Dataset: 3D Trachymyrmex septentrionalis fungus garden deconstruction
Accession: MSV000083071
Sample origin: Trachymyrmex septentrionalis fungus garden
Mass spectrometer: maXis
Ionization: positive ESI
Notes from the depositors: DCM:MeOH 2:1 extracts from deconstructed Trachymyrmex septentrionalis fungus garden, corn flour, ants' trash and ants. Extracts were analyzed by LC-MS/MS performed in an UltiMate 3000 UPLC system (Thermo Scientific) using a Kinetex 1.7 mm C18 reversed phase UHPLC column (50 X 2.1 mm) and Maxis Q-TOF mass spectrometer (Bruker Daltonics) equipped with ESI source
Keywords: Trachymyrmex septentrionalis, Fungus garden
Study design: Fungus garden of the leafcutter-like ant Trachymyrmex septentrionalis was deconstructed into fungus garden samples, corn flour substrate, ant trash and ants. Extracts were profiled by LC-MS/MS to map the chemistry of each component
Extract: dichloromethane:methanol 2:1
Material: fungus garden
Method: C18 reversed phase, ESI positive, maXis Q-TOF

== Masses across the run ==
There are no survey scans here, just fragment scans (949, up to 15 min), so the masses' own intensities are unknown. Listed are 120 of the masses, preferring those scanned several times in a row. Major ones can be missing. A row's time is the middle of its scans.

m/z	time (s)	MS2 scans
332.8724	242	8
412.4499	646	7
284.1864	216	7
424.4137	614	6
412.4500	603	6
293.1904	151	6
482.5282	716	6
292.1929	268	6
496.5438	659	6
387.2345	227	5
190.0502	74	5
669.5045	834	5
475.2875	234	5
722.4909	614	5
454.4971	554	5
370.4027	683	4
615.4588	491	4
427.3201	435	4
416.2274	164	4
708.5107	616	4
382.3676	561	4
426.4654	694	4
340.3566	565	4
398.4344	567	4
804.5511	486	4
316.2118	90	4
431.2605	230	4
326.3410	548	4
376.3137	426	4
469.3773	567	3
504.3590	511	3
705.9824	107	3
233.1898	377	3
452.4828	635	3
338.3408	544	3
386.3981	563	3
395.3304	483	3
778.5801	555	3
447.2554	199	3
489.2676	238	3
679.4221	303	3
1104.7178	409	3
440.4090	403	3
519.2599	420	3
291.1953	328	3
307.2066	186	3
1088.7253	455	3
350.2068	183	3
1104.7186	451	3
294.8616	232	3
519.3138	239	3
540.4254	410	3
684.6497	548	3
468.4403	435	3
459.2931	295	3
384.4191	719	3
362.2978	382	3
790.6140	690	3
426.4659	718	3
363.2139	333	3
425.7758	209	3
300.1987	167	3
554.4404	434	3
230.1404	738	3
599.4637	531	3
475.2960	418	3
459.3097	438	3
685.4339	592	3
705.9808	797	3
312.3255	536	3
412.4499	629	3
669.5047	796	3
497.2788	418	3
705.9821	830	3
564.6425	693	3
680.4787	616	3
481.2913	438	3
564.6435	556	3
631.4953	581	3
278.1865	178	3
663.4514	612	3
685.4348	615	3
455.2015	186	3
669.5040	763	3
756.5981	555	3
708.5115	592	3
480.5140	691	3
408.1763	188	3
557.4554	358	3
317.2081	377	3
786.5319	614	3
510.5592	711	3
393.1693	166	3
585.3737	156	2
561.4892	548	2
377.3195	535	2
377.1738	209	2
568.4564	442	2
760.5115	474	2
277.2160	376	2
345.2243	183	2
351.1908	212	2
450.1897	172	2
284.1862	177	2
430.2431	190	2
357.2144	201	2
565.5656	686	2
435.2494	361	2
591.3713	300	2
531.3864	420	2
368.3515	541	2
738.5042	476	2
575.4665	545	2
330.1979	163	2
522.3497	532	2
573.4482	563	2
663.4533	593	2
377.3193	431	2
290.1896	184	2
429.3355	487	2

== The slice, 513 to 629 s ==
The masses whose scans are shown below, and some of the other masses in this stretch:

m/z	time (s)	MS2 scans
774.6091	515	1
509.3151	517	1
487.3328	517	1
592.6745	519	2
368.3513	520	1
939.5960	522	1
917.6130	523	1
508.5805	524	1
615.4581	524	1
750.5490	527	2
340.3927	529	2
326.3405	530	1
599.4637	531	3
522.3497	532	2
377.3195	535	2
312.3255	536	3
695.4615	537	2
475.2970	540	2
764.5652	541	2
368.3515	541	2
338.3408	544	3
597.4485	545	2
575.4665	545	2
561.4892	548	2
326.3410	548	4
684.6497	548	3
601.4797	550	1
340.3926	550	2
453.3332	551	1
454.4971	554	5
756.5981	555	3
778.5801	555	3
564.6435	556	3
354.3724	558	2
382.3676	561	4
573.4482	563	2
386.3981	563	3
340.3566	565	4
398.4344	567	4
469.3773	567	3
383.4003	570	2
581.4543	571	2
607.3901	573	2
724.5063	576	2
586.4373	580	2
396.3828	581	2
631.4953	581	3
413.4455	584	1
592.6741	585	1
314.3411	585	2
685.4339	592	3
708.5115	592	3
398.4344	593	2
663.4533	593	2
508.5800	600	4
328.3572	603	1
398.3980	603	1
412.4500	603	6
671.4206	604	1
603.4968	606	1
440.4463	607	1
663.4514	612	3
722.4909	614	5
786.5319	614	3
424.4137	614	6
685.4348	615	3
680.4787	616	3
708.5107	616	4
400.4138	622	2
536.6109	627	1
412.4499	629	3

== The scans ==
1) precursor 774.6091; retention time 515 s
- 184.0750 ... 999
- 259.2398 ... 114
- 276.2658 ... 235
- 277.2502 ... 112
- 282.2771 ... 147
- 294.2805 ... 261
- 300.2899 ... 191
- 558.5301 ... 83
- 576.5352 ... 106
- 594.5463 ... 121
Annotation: Losses from the precursor: C6H12O6 to 594.5463.

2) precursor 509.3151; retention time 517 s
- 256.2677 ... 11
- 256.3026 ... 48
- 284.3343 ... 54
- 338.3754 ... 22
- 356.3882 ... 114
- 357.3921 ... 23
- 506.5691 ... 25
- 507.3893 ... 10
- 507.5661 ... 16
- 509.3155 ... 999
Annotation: Tentative composition C30H47NaO3P+. Another ion of the same compound would help confirm this.

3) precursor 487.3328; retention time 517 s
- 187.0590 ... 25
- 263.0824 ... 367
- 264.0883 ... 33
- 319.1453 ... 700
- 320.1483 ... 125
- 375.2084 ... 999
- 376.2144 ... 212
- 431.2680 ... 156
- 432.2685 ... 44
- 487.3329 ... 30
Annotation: C30H48O3P+; most likely C30H47O3P as [M+H]+. No structure assigned. This scan alone may not settle the call.
Candidates for C30H47O3P [M+H]+, with the chance of each: bis(2,4-ditert-butylphenyl) ethyl phosphite, CCOP(Oc1ccc(C(C)(C)C)cc1C(C)(C)C)Oc1ccc(C(C)(C)C)cc1C(C)(C)C, p=15%; none of these, p=85%
Assigned peaks: 263.0824: C14H16O3P+; 319.1453: C18H24O3P+; 375.2084: C22H32O3P+; 487.3329: precursor

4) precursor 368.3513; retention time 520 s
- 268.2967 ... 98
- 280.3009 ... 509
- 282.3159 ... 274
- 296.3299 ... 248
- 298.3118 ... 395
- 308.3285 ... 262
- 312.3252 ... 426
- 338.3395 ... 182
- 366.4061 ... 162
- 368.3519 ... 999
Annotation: Tentative composition C23H46NO2+. This scan alone may not settle the call.
Assigned peaks: 280.3009: C19H38N+ loss of C4H8O2; 282.3159: C19H40N+ loss of C4H6O2; 298.3118: C19H40NO+ loss of C4H6O; 312.3252: C20H42NO+ loss of C3H4O; 368.3519: precursor

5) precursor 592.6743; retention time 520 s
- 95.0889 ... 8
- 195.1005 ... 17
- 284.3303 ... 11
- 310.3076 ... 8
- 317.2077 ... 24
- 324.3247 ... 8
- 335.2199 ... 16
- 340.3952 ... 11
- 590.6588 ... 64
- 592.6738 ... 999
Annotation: Composition C41H86N+; not identified further. This scan alone may not settle the call.

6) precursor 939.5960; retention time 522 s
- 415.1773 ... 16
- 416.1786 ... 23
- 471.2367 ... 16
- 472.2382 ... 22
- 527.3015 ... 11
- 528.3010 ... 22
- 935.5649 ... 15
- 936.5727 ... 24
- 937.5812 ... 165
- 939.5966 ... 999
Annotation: Tentative composition C56H84NaO10+. Another ion of the same compound would help confirm this.

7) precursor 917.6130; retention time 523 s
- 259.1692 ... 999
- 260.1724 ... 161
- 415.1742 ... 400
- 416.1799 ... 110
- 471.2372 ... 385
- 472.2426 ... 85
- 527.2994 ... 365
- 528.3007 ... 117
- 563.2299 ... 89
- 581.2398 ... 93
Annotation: [M+H]+ of C56H84O10, probably CC(C)(C)c1cc(CCC(=O)OCC(CO)(COC(=O)CCc2cc(C(C)(C)C)c(O)c(C(C)(C)C)c2)COC(=O)CCc2cc(C(C)(C)C)c(O)c(C(C)(C)C)c2)cc(C(C)(C)C)c1O.
Candidates for C56H84O10 [M+H]+, with the chance of each: CC(C)(C)c1cc(CCC(=O)OCC(CO)(COC(=O)CCc2cc(C(C)(C)C)c(O)c(C(C)(C)C)c2)COC(=O)CCc2cc(C(C)(C)C)c(O)c(C(C)(C)C)c2)cc(C(C)(C)C)c1O, p=73%; none of these, p=27%
Assigned peaks: 259.1692: C17H23O2+; 415.1742: C23H27O7+; 471.2372: C27H35O7+; 527.2994: C31H43O7+; 563.2299: C32H35O9+; 581.2398: C32H37O10+

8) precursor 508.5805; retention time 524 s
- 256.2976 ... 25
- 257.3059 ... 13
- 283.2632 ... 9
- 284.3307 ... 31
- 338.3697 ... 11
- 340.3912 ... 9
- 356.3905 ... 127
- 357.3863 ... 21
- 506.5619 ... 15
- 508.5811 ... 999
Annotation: Composition C35H74N+; not identified further. This scan alone may not settle the call.

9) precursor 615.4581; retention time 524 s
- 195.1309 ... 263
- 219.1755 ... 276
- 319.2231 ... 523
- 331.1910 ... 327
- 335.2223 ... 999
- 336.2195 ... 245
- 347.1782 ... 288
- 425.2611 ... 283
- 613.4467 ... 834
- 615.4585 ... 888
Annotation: Composition C36H64NaO6+; not identified further. This scan alone may not settle the call.

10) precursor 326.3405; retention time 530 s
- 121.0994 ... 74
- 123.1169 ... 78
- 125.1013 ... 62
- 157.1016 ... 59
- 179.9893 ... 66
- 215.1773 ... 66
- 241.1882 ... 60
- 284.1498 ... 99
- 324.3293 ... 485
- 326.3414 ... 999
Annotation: Tentative composition C21H44NO+. This scan alone may not settle the call.

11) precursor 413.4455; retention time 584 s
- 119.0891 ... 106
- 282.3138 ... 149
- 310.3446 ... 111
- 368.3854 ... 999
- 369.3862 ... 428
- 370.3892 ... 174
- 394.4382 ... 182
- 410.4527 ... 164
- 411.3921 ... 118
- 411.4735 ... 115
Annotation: Unknown.

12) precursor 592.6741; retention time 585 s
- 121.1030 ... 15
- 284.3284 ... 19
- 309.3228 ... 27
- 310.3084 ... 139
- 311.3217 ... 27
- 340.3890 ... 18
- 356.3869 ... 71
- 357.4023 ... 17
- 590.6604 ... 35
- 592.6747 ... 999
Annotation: Tentative composition C41H86N+. This scan alone may not settle the call.

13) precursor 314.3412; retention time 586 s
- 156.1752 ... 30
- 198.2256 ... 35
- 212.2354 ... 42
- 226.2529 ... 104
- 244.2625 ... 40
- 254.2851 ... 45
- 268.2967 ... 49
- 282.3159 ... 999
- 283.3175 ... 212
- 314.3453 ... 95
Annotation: Tentative composition C20H44NO+. This scan alone may not settle the call.
Assigned peaks: 226.2529: C15H32N+ loss of C5H12O; 254.2851: C17H36N+ loss of C3H8O; 282.3159: C19H40N+ loss of CH4O; 314.3453: precursor

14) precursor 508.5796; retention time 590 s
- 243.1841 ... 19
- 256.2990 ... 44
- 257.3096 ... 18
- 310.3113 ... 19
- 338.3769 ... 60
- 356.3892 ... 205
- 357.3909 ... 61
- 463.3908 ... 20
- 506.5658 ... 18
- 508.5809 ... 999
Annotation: Tentative composition C35H74N+. This scan alone may not settle the call.

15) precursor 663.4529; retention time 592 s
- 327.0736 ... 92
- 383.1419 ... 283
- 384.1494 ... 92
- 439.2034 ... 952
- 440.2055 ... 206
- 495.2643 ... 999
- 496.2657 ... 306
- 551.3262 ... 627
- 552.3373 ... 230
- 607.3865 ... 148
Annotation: Tris(2,4-di-tert-butylphenyl)phosphate, C42H63O4P, [M+H]+, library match (level 2). SMILES CC(C)(C)c1ccc(OP(=O)(Oc2ccc(C(C)(C)C)cc2C(C)(C)C)Oc2ccc(C(C)(C)C)cc2C(C)(C)C)c(C(C)(C)C)c1 No standard was run, so an isomer is possible. Class: Organic acids and derivatives / Organic phosphoric acids and derivatives.
Assigned peaks: 383.1419: C22H24O4P+; 439.2034: C26H32O4P+; 495.2643: C30H40O4P+; 552.3373: C34H49O4P+•

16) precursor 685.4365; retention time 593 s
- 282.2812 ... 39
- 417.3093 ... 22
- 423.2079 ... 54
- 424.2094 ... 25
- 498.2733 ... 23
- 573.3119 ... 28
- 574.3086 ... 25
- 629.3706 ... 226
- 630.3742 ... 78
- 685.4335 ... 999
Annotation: Comes out with scan 15, and the two masses fit one molecule, C42H63O4P, as [M+H]+ there and [M+Na]+ here. The ion is then C42H63NaO4P+.

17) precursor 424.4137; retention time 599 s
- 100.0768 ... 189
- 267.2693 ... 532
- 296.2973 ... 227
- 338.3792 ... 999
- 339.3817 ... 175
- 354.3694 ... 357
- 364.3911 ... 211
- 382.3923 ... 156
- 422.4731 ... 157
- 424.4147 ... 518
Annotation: Tentative composition C27H54NO2+.
Assigned peaks: 100.0768: C5H10NO+; 267.2693: C18H35O+; 296.2973: C19H38NO+; 338.3792: C23H48N+ loss of C4H6O2; 424.4147: precursor

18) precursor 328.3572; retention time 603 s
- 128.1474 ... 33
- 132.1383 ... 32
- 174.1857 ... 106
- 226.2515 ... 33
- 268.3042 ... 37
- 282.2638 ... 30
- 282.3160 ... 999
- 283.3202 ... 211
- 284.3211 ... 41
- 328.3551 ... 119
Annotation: C21H46NO+; most likely C21H45NO as [M+H]+. No structure assigned. This scan alone may not settle the call.
Assigned peaks: 174.1857: C10H24NO+; 282.3160: C19H40N+ loss of C2H6O; 328.3551: precursor

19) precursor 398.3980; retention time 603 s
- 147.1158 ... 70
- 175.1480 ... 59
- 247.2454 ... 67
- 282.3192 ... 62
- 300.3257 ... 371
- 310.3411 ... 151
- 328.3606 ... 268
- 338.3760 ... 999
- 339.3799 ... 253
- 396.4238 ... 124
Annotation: Composition C25H52NO2+; not identified further. This scan alone may not settle the call.

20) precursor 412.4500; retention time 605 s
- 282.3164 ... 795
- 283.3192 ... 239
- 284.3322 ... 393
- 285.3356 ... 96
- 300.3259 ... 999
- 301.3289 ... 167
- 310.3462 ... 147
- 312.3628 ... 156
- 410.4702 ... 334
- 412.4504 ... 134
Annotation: Tentative composition C27H58NO+.
Assigned peaks: 282.3164: C19H40N+; 284.3322: C19H42N+; 300.3259: C19H42NO+; 310.3462: C21H44N+; 312.3628: C21H46N+; 412.4504: precursor

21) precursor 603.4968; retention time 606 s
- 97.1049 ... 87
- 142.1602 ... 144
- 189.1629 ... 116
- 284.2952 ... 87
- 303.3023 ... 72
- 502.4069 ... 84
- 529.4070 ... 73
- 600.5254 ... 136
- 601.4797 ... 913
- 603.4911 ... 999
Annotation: Low-mass fragments fit 142.1602 C9H20N+.

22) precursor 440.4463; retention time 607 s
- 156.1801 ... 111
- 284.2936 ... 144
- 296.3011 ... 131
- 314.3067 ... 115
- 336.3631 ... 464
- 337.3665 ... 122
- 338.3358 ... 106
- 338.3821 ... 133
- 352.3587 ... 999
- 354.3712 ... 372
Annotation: Tentative composition C28H58NO2+.
Candidates for C28H57NO2 [M+H]+, with the chance of each: 28-aminooctacosanoic acid, NCCCCCCCCCCCCCCCCCCCCCCCCCCCC(=O)O, p=10%; none of these, p=90%
Assigned peaks: 314.3067: C19H40NO2+; 336.3631: C23H46N+; 352.3587: C23H46NO+ loss of C5H12O

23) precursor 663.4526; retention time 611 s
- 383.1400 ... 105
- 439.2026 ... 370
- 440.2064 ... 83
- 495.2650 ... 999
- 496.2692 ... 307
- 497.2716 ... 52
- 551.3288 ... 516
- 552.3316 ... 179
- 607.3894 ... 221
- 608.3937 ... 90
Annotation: Level 2: Tris(2,4-di-tert-butylphenyl)phosphate | C42H63O4P | [M+H]+ | CC(C)(C)c1ccc(OP(=O)(Oc2ccc(C(C)(C)C)cc2C(C)(C)C)Oc2ccc(C(C)(C)C)cc2C(C)(C)C)c(C(C)(C)C)c1. (Organic acids and derivatives / Organic phosphoric acids and derivatives).
Assigned peaks: 383.1400: C22H24O4P+; 439.2026: C26H32O4P+; 495.2650: C30H40O4P+; 551.3288: C34H48O4P+; 607.3894: C38H56O4P+ loss of C4H8

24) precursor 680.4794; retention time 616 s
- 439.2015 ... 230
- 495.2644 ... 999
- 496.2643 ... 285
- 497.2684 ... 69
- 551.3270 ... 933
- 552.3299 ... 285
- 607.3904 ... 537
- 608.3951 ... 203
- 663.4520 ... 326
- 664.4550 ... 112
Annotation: Elutes with scan 23, and the two masses fit one molecule, C42H63O4P, as [M+H]+ there and [M+NH4]+ here. So this ion is probably C42H67NO4P+.
Assigned peaks: 495.2644: C30H40O4P+; 496.2643: C29H39NO4P+; 551.3270: C34H48O4P+; 607.3904: C38H56O4P+ loss of C4H11N; 663.4520: C42H64O4P+ loss of NH3

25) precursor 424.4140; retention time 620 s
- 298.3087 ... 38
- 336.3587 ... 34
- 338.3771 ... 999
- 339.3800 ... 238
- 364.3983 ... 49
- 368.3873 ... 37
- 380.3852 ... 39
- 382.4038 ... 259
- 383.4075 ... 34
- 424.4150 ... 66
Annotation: Tentative composition C27H54NO2+. This scan alone may not settle the call.
Assigned peaks: 338.3771: C23H48N+ loss of C4H6O2; 382.4038: C25H52NO+ loss of C2H2O; 424.4150: precursor

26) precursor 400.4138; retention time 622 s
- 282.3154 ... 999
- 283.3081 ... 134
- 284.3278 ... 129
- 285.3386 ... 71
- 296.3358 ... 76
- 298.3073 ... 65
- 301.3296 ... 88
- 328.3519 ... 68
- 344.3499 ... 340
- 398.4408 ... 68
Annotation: Tentative composition C25H54NO2+. This scan alone may not settle the call.
Assigned peaks: 282.3154: C19H40N+

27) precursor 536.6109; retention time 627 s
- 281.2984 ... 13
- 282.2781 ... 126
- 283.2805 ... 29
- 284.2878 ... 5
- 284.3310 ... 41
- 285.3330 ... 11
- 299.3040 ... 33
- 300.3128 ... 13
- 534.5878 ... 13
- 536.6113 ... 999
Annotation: Tentative composition C37H78N+.

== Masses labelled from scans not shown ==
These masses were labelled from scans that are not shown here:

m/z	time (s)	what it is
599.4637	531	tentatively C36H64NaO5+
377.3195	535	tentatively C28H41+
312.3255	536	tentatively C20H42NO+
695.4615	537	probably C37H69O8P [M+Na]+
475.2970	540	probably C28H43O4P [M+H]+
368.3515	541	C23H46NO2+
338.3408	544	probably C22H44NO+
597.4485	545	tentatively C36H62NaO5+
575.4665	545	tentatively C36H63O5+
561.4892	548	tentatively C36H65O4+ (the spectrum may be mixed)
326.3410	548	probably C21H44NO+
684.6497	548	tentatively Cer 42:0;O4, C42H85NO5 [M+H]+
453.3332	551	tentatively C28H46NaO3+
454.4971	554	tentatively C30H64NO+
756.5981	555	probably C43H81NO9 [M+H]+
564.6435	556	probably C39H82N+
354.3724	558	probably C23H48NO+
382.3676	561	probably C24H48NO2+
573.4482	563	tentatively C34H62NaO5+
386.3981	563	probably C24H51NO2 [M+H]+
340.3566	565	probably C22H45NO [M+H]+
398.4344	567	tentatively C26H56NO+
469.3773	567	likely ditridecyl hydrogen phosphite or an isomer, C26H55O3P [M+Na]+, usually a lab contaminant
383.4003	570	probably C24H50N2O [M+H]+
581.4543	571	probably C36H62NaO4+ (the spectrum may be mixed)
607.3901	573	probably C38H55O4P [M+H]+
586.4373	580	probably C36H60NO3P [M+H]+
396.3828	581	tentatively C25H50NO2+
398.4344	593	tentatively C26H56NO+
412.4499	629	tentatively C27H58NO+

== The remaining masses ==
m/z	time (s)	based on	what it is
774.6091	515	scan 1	not assigned
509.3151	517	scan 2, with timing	probably [M+Na]+ of the molecule that gives 487.3328 (C30H47O3P)
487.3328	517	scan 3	probably C30H47O3P [M+H]+
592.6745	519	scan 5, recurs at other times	probably C41H86N+ (perhaps background, or a peak's tail)
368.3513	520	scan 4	tentatively C23H46NO2+
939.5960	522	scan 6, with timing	probably [M+Na]+ of the molecule that gives 917.6130 (C56H84O10), usually a lab contaminant
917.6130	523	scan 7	likely CC(C)(C)c1cc(CCC(=O)OCC(CO)(COC(=O)CCc2cc(C(C)(C)C)c(O)c(C(C)(C)C)c2)COC(=O)CCc2cc(C(C)(C)C)c(O)c(C(C)(C)C)c2)cc(C(C)(C)C)c1O, C56H84O10 [M+H]+, usually a lab contaminant
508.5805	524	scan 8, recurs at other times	probably C35H74N+ (perhaps background, or a peak's tail)
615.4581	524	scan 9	probably C36H64NaO6+
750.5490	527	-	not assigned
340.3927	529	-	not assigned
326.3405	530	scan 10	tentatively C21H44NO+
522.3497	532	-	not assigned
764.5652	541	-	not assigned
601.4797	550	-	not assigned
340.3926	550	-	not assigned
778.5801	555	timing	probably [M+Na]+ of the molecule that gives 756.5981 (C43H81NO9)
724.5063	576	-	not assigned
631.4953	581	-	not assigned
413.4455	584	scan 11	not assigned
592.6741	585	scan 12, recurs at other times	tentatively C41H86N+ (perhaps background, or a peak's tail)
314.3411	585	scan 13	tentatively C20H44NO+
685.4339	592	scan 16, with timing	probably [M+Na]+ of the molecule that gives 663.4533 (putatively Tris(2,4-di-tert-butylphenyl)phosphate), usually a lab contaminant
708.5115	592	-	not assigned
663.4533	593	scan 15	putatively Tris(2,4-di-tert-butylphenyl)phosphate, C42H63O4P [M+H]+, usually a lab contaminant
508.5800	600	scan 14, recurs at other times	tentatively C35H74N+ (perhaps background, or a peak's tail)
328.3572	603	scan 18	probably C21H45NO [M+H]+
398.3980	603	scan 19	probably C25H52NO2+
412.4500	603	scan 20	tentatively C27H58NO+
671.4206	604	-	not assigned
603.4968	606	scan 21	not assigned
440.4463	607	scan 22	tentatively C28H58NO2+
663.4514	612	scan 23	putatively Tris(2,4-di-tert-butylphenyl)phosphate, C42H63O4P [M+H]+, usually a lab contaminant
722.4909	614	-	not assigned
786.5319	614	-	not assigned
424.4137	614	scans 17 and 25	tentatively C27H54NO2+
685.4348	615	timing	probably [M+Na]+ of the molecule that gives 663.4514 (putatively Tris(2,4-di-tert-butylphenyl)phosphate), usually a lab contaminant
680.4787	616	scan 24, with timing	probably [M+NH4]+ of the molecule that gives 663.4514 (putatively Tris(2,4-di-tert-butylphenyl)phosphate), usually a lab contaminant
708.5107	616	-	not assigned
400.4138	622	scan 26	tentatively C25H54NO2+
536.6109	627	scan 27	tentatively C37H78N+

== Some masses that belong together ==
- At 517 s, 2 masses probably come from one molecule, C30H47O3P: 487.3328 [M+H]+ and 509.3151 [M+Na]+.
- At 523 s, 2 masses probably come from one molecule, likely CC(C)(C)c1cc(CCC(=O)OCC(CO)(COC(=O)CCc2cc(C(C)(C)C)c(O)c(C(C)(C)C)c2)COC(=O)CCc2cc(C(C)(C)C)c(O)c(C(C)(C)C)c2)cc(C(C)(C)C)c1O (C56H84O10), usually a lab contaminant: 917.6130 [M+H]+ and 939.5960 [M+Na]+.
- At 555 s, 2 masses probably come from one molecule, C43H81NO9: 756.5981 [M+H]+ and 778.5801 [M+Na]+.
- At 593 s, 2 masses probably come from one molecule, putatively Tris(2,4-di-tert-butylphenyl)phosphate (C42H63O4P), usually a lab contaminant: 663.4533 [M+H]+ and 685.4339 [M+Na]+.
- At 612 s, 3 masses probably come from one molecule, putatively Tris(2,4-di-tert-butylphenyl)phosphate (C42H63O4P), usually a lab contaminant: 663.4514 [M+H]+, 685.4348 [M+Na]+ and 680.4787 [M+NH4]+.